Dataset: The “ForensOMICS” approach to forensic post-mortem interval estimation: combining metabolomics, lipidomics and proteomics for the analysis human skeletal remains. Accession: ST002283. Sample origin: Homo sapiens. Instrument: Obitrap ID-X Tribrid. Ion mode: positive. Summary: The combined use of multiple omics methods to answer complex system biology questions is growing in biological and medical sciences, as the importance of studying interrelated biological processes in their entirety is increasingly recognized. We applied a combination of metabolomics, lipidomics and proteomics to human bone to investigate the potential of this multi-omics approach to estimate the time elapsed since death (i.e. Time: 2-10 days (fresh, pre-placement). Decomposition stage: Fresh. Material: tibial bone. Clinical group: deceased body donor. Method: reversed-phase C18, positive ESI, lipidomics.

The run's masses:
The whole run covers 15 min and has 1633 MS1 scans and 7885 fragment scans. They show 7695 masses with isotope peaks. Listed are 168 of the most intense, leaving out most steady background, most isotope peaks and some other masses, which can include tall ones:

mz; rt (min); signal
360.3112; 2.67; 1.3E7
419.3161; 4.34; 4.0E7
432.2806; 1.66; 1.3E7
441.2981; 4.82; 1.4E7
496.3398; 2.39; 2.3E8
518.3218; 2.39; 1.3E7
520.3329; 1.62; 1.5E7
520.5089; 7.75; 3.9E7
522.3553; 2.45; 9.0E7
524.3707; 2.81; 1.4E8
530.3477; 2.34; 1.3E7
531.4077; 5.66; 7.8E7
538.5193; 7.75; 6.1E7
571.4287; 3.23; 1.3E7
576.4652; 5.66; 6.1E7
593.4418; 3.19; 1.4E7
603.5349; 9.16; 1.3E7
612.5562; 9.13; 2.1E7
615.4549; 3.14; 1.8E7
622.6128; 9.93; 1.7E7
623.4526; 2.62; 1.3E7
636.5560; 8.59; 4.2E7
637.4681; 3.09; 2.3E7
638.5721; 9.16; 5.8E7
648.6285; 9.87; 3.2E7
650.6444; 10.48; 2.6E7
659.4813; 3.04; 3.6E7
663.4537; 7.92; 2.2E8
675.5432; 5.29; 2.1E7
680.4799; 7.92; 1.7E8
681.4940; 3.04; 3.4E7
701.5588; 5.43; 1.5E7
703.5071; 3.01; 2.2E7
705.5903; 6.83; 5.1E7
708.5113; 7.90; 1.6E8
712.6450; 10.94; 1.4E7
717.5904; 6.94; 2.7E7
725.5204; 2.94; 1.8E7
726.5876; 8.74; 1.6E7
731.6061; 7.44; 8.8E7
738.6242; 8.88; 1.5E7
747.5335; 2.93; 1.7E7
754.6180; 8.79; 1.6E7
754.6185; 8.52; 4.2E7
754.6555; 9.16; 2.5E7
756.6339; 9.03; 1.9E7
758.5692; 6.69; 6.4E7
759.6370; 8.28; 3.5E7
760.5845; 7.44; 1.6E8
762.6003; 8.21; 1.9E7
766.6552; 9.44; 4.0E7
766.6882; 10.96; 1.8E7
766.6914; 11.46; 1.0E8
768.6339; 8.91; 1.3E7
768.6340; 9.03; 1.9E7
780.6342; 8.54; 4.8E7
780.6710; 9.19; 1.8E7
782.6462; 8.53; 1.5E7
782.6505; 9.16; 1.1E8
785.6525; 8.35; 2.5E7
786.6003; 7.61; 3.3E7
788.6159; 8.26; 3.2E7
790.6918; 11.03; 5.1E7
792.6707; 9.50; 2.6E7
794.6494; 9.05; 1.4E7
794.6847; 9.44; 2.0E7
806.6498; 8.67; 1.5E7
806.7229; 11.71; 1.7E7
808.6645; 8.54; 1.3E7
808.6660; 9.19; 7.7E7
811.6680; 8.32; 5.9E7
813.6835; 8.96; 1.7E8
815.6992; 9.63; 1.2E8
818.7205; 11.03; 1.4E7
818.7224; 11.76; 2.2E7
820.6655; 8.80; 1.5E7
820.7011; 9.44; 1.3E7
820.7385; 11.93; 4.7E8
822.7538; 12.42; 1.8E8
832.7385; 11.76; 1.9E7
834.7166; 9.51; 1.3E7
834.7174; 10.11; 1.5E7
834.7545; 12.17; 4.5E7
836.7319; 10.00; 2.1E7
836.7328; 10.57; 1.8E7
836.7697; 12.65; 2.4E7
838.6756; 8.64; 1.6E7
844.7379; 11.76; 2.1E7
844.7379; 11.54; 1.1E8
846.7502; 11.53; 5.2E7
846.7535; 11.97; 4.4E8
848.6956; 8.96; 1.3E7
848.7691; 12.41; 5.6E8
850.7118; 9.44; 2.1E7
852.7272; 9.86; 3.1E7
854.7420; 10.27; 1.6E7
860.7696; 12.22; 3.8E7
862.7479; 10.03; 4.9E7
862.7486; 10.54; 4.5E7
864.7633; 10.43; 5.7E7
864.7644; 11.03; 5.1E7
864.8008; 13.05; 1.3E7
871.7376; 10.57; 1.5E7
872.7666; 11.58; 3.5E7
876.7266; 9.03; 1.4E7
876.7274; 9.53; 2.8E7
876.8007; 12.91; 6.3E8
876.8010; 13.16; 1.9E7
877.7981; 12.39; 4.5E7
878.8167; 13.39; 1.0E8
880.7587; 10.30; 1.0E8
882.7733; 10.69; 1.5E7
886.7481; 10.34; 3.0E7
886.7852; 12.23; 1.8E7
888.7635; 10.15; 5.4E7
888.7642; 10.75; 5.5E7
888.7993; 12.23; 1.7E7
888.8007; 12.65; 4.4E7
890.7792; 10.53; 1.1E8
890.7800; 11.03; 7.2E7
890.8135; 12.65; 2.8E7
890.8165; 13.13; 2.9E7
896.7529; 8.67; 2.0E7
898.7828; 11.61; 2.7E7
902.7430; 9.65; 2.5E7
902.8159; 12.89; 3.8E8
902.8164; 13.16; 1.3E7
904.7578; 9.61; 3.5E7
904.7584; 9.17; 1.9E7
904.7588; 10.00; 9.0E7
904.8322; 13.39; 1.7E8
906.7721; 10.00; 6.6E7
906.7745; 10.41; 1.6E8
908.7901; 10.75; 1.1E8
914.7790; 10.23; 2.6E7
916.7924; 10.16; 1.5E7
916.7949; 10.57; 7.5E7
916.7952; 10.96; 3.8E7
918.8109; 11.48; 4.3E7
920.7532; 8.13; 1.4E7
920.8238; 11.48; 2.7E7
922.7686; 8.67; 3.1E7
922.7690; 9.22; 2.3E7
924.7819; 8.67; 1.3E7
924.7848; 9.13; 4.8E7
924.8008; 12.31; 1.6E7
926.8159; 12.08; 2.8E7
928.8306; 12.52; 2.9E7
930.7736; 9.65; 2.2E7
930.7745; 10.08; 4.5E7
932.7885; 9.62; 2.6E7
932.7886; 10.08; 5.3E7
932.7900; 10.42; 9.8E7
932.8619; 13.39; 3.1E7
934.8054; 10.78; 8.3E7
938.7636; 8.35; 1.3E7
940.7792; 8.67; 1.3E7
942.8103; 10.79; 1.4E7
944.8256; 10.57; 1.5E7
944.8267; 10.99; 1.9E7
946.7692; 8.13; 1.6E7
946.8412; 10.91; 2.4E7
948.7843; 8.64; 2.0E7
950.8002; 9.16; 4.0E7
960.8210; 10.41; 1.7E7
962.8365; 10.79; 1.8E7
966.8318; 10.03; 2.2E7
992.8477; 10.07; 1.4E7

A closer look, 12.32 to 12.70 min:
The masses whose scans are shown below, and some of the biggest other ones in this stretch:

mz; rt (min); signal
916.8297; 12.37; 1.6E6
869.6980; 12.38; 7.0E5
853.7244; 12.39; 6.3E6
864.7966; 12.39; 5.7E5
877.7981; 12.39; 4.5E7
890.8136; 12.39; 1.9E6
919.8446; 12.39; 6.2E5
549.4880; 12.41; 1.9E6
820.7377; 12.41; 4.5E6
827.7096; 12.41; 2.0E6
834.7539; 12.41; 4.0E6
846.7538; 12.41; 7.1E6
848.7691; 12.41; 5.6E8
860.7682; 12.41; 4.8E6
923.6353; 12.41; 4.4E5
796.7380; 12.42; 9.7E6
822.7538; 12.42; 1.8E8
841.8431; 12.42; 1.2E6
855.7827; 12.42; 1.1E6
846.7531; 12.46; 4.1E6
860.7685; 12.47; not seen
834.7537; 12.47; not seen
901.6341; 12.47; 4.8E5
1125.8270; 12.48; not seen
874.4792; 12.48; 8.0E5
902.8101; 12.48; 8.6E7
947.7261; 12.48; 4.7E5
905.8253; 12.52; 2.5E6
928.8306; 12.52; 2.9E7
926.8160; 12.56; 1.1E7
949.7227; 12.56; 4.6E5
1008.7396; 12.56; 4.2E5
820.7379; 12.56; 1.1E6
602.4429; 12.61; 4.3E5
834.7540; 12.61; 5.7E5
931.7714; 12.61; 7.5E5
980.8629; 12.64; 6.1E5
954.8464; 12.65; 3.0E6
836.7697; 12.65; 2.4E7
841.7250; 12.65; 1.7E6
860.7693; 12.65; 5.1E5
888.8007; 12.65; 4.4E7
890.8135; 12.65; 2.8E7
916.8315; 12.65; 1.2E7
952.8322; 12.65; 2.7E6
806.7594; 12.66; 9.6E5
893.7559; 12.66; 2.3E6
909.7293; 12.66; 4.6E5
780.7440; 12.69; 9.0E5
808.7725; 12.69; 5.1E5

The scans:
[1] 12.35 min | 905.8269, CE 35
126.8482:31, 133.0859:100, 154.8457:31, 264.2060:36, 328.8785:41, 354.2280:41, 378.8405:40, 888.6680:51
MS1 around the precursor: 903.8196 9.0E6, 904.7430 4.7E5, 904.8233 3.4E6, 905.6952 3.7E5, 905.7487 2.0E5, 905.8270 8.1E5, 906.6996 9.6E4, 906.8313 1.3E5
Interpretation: The ion is C56H109N2O6+. This ion alone may not settle the call.

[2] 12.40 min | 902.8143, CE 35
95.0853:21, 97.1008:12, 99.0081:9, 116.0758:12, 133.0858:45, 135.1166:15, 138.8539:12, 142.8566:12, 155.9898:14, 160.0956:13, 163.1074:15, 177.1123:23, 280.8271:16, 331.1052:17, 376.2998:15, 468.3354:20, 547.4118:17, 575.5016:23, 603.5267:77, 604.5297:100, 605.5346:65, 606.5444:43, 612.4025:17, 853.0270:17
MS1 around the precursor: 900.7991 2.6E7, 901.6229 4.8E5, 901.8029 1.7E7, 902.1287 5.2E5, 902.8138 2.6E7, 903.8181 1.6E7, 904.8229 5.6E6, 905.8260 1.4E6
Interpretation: Ion formula probably C57H108NO6+. Class: Glycerolipids.
Peaks:
- 95.0853 C7H11+
- 97.1008 C7H13+
- 99.0081 C4H3O3+
- 135.1166 C10H15+
- 160.0956 C7H14NO3+
- 376.2998 C27H38N+
- 575.5016 C37H67O4+
- 604.5297 C38H70NO4+
- 605.5346 C38H71NO4+•
- 606.5444 C38H72NO4+

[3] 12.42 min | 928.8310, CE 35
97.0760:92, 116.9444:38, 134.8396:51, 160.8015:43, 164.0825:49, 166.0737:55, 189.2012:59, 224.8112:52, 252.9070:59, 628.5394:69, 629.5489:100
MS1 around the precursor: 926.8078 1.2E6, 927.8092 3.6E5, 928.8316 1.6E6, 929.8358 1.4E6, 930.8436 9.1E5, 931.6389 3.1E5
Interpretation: Ion formula probably C59H110NO6+.

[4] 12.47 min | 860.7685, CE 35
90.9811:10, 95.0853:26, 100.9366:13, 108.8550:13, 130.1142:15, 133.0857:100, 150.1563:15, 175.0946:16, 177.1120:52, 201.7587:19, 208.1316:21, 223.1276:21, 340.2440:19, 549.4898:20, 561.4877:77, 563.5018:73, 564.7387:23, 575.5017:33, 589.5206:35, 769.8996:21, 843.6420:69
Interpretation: Lipid: TG 51:3 (C54H98O6, [M+NH4]+). Sum composition; the individual chains are not resolved.
Peaks:
- 95.0853 C7H11+
- 561.4877 C36H65O4+
- 563.5018 C36H67O4+
- 575.5017 C37H67O4+

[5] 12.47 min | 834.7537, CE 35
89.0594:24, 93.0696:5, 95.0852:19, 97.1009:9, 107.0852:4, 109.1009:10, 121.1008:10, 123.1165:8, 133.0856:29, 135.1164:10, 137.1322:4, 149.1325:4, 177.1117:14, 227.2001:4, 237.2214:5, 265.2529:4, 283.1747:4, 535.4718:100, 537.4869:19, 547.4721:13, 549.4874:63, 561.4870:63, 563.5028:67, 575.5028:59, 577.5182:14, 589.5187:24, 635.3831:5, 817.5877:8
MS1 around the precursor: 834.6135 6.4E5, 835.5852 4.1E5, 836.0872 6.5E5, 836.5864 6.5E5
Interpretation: Lipid: TG 49:2 (C52H96O6, [M+NH4]+). Only the total of carbons and double bonds is known.
Peaks:
- 93.0696 C7H9+
- 95.0852 C7H11+
- 97.1009 C7H13+
- 107.0852 C8H11+
- 109.1009 C8H13+
- 121.1008 C9H13+
- 123.1165 C9H15+
- 135.1164 C10H15+
- 137.1322 C10H17+
- 227.2001 C14H27O2+
- 237.2214 C16H29O+
- 265.2529 C18H33O+
- 535.4718 C34H63O4+
- 537.4869 C34H65O4+
- 547.4721 C35H63O4+
- 549.4874 C35H65O4+
- 561.4870 C36H65O4+
- 563.5028 C36H67O4+
- 575.5028 C37H67O4+
- 577.5182 C37H69O4+
- 589.5187 C38H69O4+

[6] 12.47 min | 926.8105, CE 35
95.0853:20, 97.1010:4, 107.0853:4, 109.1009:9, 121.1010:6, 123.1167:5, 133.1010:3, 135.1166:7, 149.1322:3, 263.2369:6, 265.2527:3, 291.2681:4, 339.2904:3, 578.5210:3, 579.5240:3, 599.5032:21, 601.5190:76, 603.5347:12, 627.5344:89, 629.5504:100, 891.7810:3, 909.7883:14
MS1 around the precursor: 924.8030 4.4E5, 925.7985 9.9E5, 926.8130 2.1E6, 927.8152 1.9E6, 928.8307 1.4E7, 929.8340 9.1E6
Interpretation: Ion formula probably C59H106NO6+.

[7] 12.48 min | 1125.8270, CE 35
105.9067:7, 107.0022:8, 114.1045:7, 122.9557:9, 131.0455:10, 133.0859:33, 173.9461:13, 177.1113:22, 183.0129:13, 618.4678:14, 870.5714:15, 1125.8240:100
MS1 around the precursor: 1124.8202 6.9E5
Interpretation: Ion formula probably C56H118NO20+. The selected precursor is its M+1 isotope peak.

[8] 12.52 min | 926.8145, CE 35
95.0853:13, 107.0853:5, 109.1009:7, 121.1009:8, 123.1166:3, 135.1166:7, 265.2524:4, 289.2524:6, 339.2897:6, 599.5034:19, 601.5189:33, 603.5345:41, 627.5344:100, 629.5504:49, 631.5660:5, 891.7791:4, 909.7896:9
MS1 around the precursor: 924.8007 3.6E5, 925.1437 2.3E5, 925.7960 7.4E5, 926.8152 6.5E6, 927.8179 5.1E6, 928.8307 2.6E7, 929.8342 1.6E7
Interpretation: Lipid: TG 56:5 (C59H104O6, [M+NH4]+).
Peaks:
- 95.0853 C7H11+
- 107.0853 C8H11+
- 109.1009 C8H13+
- 121.1009 C9H13+
- 135.1166 C10H15+
- 265.2524 C18H33O+
- 289.2524 C20H33O+
- 339.2897 C21H39O3+
- 599.5034 C39H67O4+
- 601.5189 C39H69O4+
- 603.5345 C39H71O4+
- 627.5344 C41H71O4+
- 629.5504 C41H73O4+
- 631.5660 C41H75O4+
- 909.7896 C59H105O6+

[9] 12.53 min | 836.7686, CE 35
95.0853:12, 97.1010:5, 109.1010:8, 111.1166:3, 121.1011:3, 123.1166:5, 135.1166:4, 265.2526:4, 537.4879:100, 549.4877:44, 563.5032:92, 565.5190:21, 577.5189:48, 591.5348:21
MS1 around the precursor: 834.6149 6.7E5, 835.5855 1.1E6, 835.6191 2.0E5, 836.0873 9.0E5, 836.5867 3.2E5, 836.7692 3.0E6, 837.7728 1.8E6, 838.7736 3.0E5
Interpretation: [M+NH4]+ of TG 49:1, C52H98O6 (rule-based lipid annotation). Only the total of carbons and double bonds is known.
Peaks:
- 95.0853 C7H11+
- 97.1010 C7H13+
- 109.1010 C8H13+
- 123.1166 C9H15+
- 135.1166 C10H15+
- 265.2526 C18H33O+
- 537.4879 C34H65O4+
- 549.4877 C35H65O4+
- 563.5032 C36H67O4+
- 565.5190 C36H69O4+
- 577.5189 C37H69O4+
- 591.5348 C38H71O4+

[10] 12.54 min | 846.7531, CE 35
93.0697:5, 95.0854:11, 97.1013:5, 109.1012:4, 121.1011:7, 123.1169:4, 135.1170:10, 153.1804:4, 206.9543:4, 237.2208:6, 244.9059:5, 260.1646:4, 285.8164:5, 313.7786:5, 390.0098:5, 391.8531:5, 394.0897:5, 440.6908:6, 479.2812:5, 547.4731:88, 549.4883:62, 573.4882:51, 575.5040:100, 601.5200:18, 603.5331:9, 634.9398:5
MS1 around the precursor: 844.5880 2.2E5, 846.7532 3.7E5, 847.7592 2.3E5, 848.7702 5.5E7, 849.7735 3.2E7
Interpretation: Level 3: TG 50:3 | C53H96O6 | [M+NH4]+. Only the total of carbons and double bonds is known.
Peaks:
- 93.0697 C7H9+
- 95.0854 C7H11+
- 97.1013 C7H13+
- 109.1012 C8H13+
- 121.1011 C9H13+
- 135.1170 C10H15+
- 237.2208 C16H29O+
- 260.1646 C16H22NO2+
- 547.4731 C35H63O4+
- 549.4883 C35H65O4+
- 573.4882 C37H65O4+
- 575.5040 C37H67O4+
- 601.5200 C39H69O4+
- 603.5331 C39H71O4+

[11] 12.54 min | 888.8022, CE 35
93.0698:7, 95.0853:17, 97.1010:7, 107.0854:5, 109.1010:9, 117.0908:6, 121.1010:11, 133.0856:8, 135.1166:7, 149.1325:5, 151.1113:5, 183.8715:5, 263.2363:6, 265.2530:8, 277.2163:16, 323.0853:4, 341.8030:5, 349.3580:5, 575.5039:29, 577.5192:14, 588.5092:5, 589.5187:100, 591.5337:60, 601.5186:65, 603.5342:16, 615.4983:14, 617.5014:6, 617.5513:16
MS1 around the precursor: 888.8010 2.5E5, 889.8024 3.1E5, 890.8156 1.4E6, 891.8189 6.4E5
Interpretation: Lipid: TG 53:3 (C56H102O6, [M+NH4]+). Sum composition; the individual chains are not resolved.
Peaks:
- 93.0698 C7H9+
- 95.0853 C7H11+
- 97.1010 C7H13+
- 107.0854 C8H11+
- 109.1010 C8H13+
- 117.0908 C6H13O2+
- 121.1010 C9H13+
- 135.1166 C10H15+
- 149.1325 C11H17+
- 151.1113 C10H15O+
- 263.2363 C18H31O+
- 265.2530 C18H33O+
- 277.2163 C18H29O2+
- 575.5039 C37H67O4+
- 577.5192 C37H69O4+
- 589.5187 C38H69O4+
- 591.5337 C38H71O4+
- 601.5186 C39H69O4+
- 603.5342 C39H71O4+
- 617.5513 C40H73O4+

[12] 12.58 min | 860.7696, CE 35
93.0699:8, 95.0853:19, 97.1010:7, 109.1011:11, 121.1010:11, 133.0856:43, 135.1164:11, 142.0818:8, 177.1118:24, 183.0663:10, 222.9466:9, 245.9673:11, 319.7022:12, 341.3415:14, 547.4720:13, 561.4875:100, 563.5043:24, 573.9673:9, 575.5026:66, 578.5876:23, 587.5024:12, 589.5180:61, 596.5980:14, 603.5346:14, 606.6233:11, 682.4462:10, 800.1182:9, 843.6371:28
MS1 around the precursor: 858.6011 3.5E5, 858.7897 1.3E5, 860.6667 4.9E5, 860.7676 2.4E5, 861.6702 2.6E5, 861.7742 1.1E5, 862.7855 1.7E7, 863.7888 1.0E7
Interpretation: The ion is C54H102NO6+. Class: Glycerolipids.
Peaks:
- 93.0699 C7H9+
- 95.0853 C7H11+
- 97.1010 C7H13+
- 109.1011 C8H13+
- 121.1010 C9H13+
- 135.1164 C10H15+
- 341.3415 C22H45O2+
- 547.4720 C35H63O4+
- 561.4875 C36H65O4+
- 563.5043 C36H67O4+
- 575.5026 C37H67O4+
- 578.5876 C38H76NO2+
- 587.5024 C38H67O4+
- 589.5180 C38H69O4+
- 596.5980 C38H78NO3+
- 603.5346 C39H71O4+

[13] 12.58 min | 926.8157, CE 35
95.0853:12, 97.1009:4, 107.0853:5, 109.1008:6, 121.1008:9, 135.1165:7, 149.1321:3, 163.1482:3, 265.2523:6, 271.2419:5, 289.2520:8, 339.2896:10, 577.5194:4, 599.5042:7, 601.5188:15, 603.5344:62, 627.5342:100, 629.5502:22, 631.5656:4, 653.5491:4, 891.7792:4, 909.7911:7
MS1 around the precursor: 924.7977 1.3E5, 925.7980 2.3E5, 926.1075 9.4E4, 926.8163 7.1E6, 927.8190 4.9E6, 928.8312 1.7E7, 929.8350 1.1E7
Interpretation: Level 3: TG 56:5 | C59H104O6 | [M+NH4]+. Only the total of carbons and double bonds is known.
Peaks:
- 95.0853 C7H11+
- 107.0853 C8H11+
- 109.1008 C8H13+
- 121.1008 C9H13+
- 135.1165 C10H15+
- 265.2523 C18H33O+
- 271.2419 C20H31+
- 289.2520 C20H33O+
- 339.2896 C21H39O3+
- 577.5194 C37H69O4+
- 599.5042 C39H67O4+
- 601.5188 C39H69O4+
- 603.5344 C39H71O4+
- 627.5342 C41H71O4+
- 629.5502 C41H73O4+
- 631.5656 C41H75O4+
- 653.5491 C43H73O4+
- 909.7911 C59H105O6+

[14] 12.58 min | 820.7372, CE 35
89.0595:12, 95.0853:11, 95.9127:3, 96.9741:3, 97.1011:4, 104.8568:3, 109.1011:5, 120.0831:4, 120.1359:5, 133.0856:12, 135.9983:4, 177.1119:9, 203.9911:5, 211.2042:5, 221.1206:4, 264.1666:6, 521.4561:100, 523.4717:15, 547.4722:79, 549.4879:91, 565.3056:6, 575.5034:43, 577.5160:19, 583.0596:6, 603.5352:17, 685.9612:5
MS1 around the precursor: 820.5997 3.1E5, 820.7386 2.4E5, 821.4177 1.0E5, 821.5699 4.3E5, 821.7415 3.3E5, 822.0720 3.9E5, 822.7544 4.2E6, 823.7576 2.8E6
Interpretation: Tentative: TG 48:2 (C51H94O6, [M+NH4]+). (triacylglycerol).
Peaks:
- 95.0853 C7H11+
- 97.1011 C7H13+
- 109.1011 C8H13+
- 211.2042 C14H27O+
- 521.4561 C33H61O4+
- 523.4717 C33H63O4+
- 547.4722 C35H63O4+
- 549.4879 C35H65O4+
- 575.5034 C37H67O4+
- 577.5160 C37H69O4+

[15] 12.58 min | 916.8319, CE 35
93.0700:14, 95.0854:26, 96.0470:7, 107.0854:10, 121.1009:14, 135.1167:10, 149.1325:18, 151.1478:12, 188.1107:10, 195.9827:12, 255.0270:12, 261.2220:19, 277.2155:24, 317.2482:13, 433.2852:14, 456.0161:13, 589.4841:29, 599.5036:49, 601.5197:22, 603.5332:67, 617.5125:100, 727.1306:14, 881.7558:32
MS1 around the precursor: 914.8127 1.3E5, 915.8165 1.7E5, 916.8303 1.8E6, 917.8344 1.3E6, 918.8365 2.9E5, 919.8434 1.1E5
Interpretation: Ion C58H110NO6+, likely [M+NH4]+ of C58H106O6; structure open. Class: Glycerolipids.
Peaks:
- 93.0700 C7H9+
- 95.0854 C7H11+
- 107.0854 C8H11+
- 121.1009 C9H13+
- 135.1167 C10H15+
- 149.1325 C11H17+
- 151.1478 C11H19+
- 277.2155 C18H29O2+
- 601.5197 C39H69O4+
- 603.5332 C39H71O4+
- 617.5125 C39H69O5+

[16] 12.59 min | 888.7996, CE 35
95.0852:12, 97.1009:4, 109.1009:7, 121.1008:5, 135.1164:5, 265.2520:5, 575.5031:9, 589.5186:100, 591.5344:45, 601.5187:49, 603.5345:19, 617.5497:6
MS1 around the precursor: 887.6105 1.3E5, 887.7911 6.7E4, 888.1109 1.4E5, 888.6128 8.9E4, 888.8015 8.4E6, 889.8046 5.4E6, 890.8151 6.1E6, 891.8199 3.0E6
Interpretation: Lipid: TG 53:3 (C56H102O6, [M+NH4]+).
Peaks:
- 95.0852 C7H11+
- 97.1009 C7H13+
- 109.1009 C8H13+
- 121.1008 C9H13+
- 135.1164 C10H15+
- 265.2520 C18H33O+
- 575.5031 C37H67O4+
- 589.5186 C38H69O4+
- 591.5344 C38H71O4+
- 601.5187 C39H69O4+
- 603.5345 C39H71O4+
- 617.5497 C40H73O4+

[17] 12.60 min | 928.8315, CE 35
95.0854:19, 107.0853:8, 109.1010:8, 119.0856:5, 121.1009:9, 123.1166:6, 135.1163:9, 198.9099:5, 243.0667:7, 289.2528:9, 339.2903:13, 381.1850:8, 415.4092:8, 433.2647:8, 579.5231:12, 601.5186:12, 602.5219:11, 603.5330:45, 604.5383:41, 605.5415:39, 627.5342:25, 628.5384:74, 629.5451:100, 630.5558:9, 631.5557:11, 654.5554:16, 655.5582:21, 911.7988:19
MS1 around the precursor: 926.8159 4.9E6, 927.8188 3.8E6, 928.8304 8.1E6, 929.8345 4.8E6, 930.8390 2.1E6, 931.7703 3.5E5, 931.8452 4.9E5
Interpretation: triacylglycerol; TG 56:4; C59H106O6; [M+NH4]+.
Peaks:
- 95.0854 C7H11+
- 107.0853 C8H11+
- 109.1010 C8H13+
- 119.0856 C9H11+
- 121.1009 C9H13+
- 123.1166 C9H15+
- 135.1163 C10H15+
- 289.2528 C20H33O+
- 339.2903 C24H37N+•
- 601.5186 C39H69O4+
- 603.5330 C39H71O4+
- 627.5342 C41H71O4+
- 654.5554 C43H74O4+•

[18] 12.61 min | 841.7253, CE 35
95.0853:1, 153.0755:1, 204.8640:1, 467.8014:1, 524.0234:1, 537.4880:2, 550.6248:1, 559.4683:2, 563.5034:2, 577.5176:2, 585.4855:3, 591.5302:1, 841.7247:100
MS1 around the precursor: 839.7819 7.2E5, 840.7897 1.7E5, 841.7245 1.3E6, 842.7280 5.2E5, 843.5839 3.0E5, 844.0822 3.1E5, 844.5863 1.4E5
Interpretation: Elutes with scan 9, and together they fit one molecule, C52H98O6, as [M+NH4]+ there and [M+Na]+ here. So this ion is probably C52H98NaO6+.
Peaks:
- 95.0853 C7H11+
- 153.0755 C5H13O5+
- 537.4880 C34H65O4+
- 559.4683 C34H64NaO4+
- 563.5034 C36H67O4+
- 585.4855 C36H66NaO4+
- 591.5302 C36H72NaO4+
- 841.7247 C52H98NaO6+ (precursor)

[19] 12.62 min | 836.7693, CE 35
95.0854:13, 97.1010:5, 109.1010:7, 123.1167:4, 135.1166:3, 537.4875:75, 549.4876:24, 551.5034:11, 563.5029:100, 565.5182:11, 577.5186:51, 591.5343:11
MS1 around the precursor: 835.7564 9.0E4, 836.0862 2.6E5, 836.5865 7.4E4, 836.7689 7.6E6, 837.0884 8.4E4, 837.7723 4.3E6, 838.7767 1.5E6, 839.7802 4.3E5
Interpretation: triacylglycerol; TG 49:1; C52H98O6; [M+NH4]+.
Peaks:
- 95.0854 C7H11+
- 97.1010 C7H13+
- 109.1010 C8H13+
- 123.1167 C9H15+
- 537.4875 C34H65O4+
- 549.4876 C35H65O4+
- 551.5034 C35H67O4+
- 563.5029 C36H67O4+
- 565.5182 C36H69O4+
- 577.5186 C37H69O4+
- 591.5343 C38H71O4+

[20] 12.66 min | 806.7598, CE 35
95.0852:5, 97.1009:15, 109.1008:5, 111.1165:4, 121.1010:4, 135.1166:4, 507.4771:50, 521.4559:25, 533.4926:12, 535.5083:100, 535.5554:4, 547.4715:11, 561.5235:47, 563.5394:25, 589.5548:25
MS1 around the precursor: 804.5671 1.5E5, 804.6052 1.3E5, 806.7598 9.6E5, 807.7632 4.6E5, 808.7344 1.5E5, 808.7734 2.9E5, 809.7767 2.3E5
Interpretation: Ion formula probably C51H100NO5+.
Peaks:
- 95.0852 C7H11+
- 97.1009 C7H13+
- 109.1008 C8H13+
- 111.1165 C8H15+
- 507.4771 C33H63O3+
- 521.4559 C33H61O4+
- 533.4926 C35H65O3+
- 535.5083 C35H67O3+
- 561.5235 C37H69O3+
- 563.5394 C37H71O3+
- 589.5548 C39H73O3+

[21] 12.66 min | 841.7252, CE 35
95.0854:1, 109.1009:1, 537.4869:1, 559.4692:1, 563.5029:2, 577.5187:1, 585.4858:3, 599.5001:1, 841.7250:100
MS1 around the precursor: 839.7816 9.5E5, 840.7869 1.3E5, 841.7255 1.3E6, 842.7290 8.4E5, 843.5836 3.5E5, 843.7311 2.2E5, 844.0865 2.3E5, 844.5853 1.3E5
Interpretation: Comes out with scan 9, and the two masses fit one molecule, C52H98O6, as [M+NH4]+ there and [M+Na]+ here. That would make the ion C52H98NaO6+.
Peaks:
- 95.0854 C7H11+
- 109.1009 C8H13+
- 537.4869 C34H65O4+
- 563.5029 C36H67O4+
- 577.5187 C37H69O4+
- 585.4858 C36H66NaO4+
- 599.5001 C37H68NaO4+
- 841.7250 C52H98NaO6+ (precursor)

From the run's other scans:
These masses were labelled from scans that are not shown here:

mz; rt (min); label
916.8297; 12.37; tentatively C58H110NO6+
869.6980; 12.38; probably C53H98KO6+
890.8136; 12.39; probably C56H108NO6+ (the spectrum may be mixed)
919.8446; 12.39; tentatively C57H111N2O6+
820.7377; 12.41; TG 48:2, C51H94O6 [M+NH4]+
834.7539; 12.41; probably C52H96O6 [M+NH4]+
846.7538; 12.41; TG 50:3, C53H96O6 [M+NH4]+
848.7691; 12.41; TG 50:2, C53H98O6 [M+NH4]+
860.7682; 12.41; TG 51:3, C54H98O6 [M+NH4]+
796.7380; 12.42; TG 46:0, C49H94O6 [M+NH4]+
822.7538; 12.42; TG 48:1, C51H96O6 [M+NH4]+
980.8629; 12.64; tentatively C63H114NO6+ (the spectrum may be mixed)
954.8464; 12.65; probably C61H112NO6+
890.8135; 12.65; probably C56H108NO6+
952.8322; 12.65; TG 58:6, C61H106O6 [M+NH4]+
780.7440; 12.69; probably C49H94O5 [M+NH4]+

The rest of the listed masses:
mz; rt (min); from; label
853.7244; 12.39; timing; probably [M+Na]+ of the molecule that gives 848.7691 (TG 50:2)
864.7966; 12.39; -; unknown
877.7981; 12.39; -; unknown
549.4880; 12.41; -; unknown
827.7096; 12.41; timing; probably [M+Na]+ of the molecule that gives 822.7538 (TG 48:1)
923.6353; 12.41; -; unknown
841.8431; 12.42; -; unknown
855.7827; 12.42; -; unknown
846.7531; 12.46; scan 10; TG 50:3, C53H96O6 [M+NH4]+
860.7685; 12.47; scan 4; TG 51:3, C54H98O6 [M+NH4]+ (not in the survey scan, so doubtful)
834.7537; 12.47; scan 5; TG 49:2, C52H96O6 [M+NH4]+ (not in the survey scan, so doubtful)
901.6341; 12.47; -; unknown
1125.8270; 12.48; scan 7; perhaps an isotope peak of C56H118NO20+ (not in the survey scan, so doubtful)
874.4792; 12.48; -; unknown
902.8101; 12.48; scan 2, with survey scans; probably an isotope peak of 900.7998, and not the ion that its scan alone suggests
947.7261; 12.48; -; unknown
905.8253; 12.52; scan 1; probably C56H109N2O6+
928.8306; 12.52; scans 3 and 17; TG 56:4, C59H106O6 [M+NH4]+
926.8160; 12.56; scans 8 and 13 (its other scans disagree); TG 56:5, C59H104O6 [M+NH4]+
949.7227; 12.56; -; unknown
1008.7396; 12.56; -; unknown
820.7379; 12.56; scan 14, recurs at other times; tentatively TG 48:2 or an isomer, C51H94O6 [M+NH4]+ (perhaps background, or a peak's tail)
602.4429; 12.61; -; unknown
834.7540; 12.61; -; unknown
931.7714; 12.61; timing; probably [M+Na]+ of the molecule that gives 926.8160 (TG 56:5)
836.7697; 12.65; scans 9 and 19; TG 49:1, C52H98O6 [M+NH4]+
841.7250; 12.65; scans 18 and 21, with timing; probably [M+Na]+ of the molecule that gives 836.7697 (TG 49:1)
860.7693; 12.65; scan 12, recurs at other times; C54H102NO6+ (perhaps background, or a peak's tail)
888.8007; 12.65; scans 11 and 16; TG 53:3, C56H102O6 [M+NH4]+
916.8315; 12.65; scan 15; probably C58H106O6 [M+NH4]+
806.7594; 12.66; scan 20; tentatively C51H100NO5+
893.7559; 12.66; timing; probably [M+Na]+ of the molecule that gives 888.8007 (TG 53:3)
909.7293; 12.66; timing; probably [M+K]+ of the molecule that gives 888.8007 (TG 53:3)
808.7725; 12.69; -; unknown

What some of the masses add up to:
- At 12.41 min, 2 masses probably come from one molecule, TG 50:2 (C53H98O6): 848.7691 [M+NH4]+ and 853.7244 [M+Na]+.
- At 12.42 min, 2 masses probably come from one molecule, TG 48:1 (C51H96O6): 822.7538 [M+NH4]+ and 827.7096 [M+Na]+.
- At 12.56 min, 2 masses probably come from one molecule, TG 56:5 (C59H104O6): 926.8160 [M+NH4]+ and 931.7714 [M+Na]+.
- At 12.65 min, 3 masses probably come from one molecule, TG 53:3 (C56H102O6): 888.8007 [M+NH4]+, 893.7559 [M+Na]+ and 909.7293 [M+K]+.
- At 12.65 min, 2 masses probably come from one molecule, TG 49:1 (C52H98O6): 836.7697 [M+NH4]+ and 841.7250 [M+Na]+.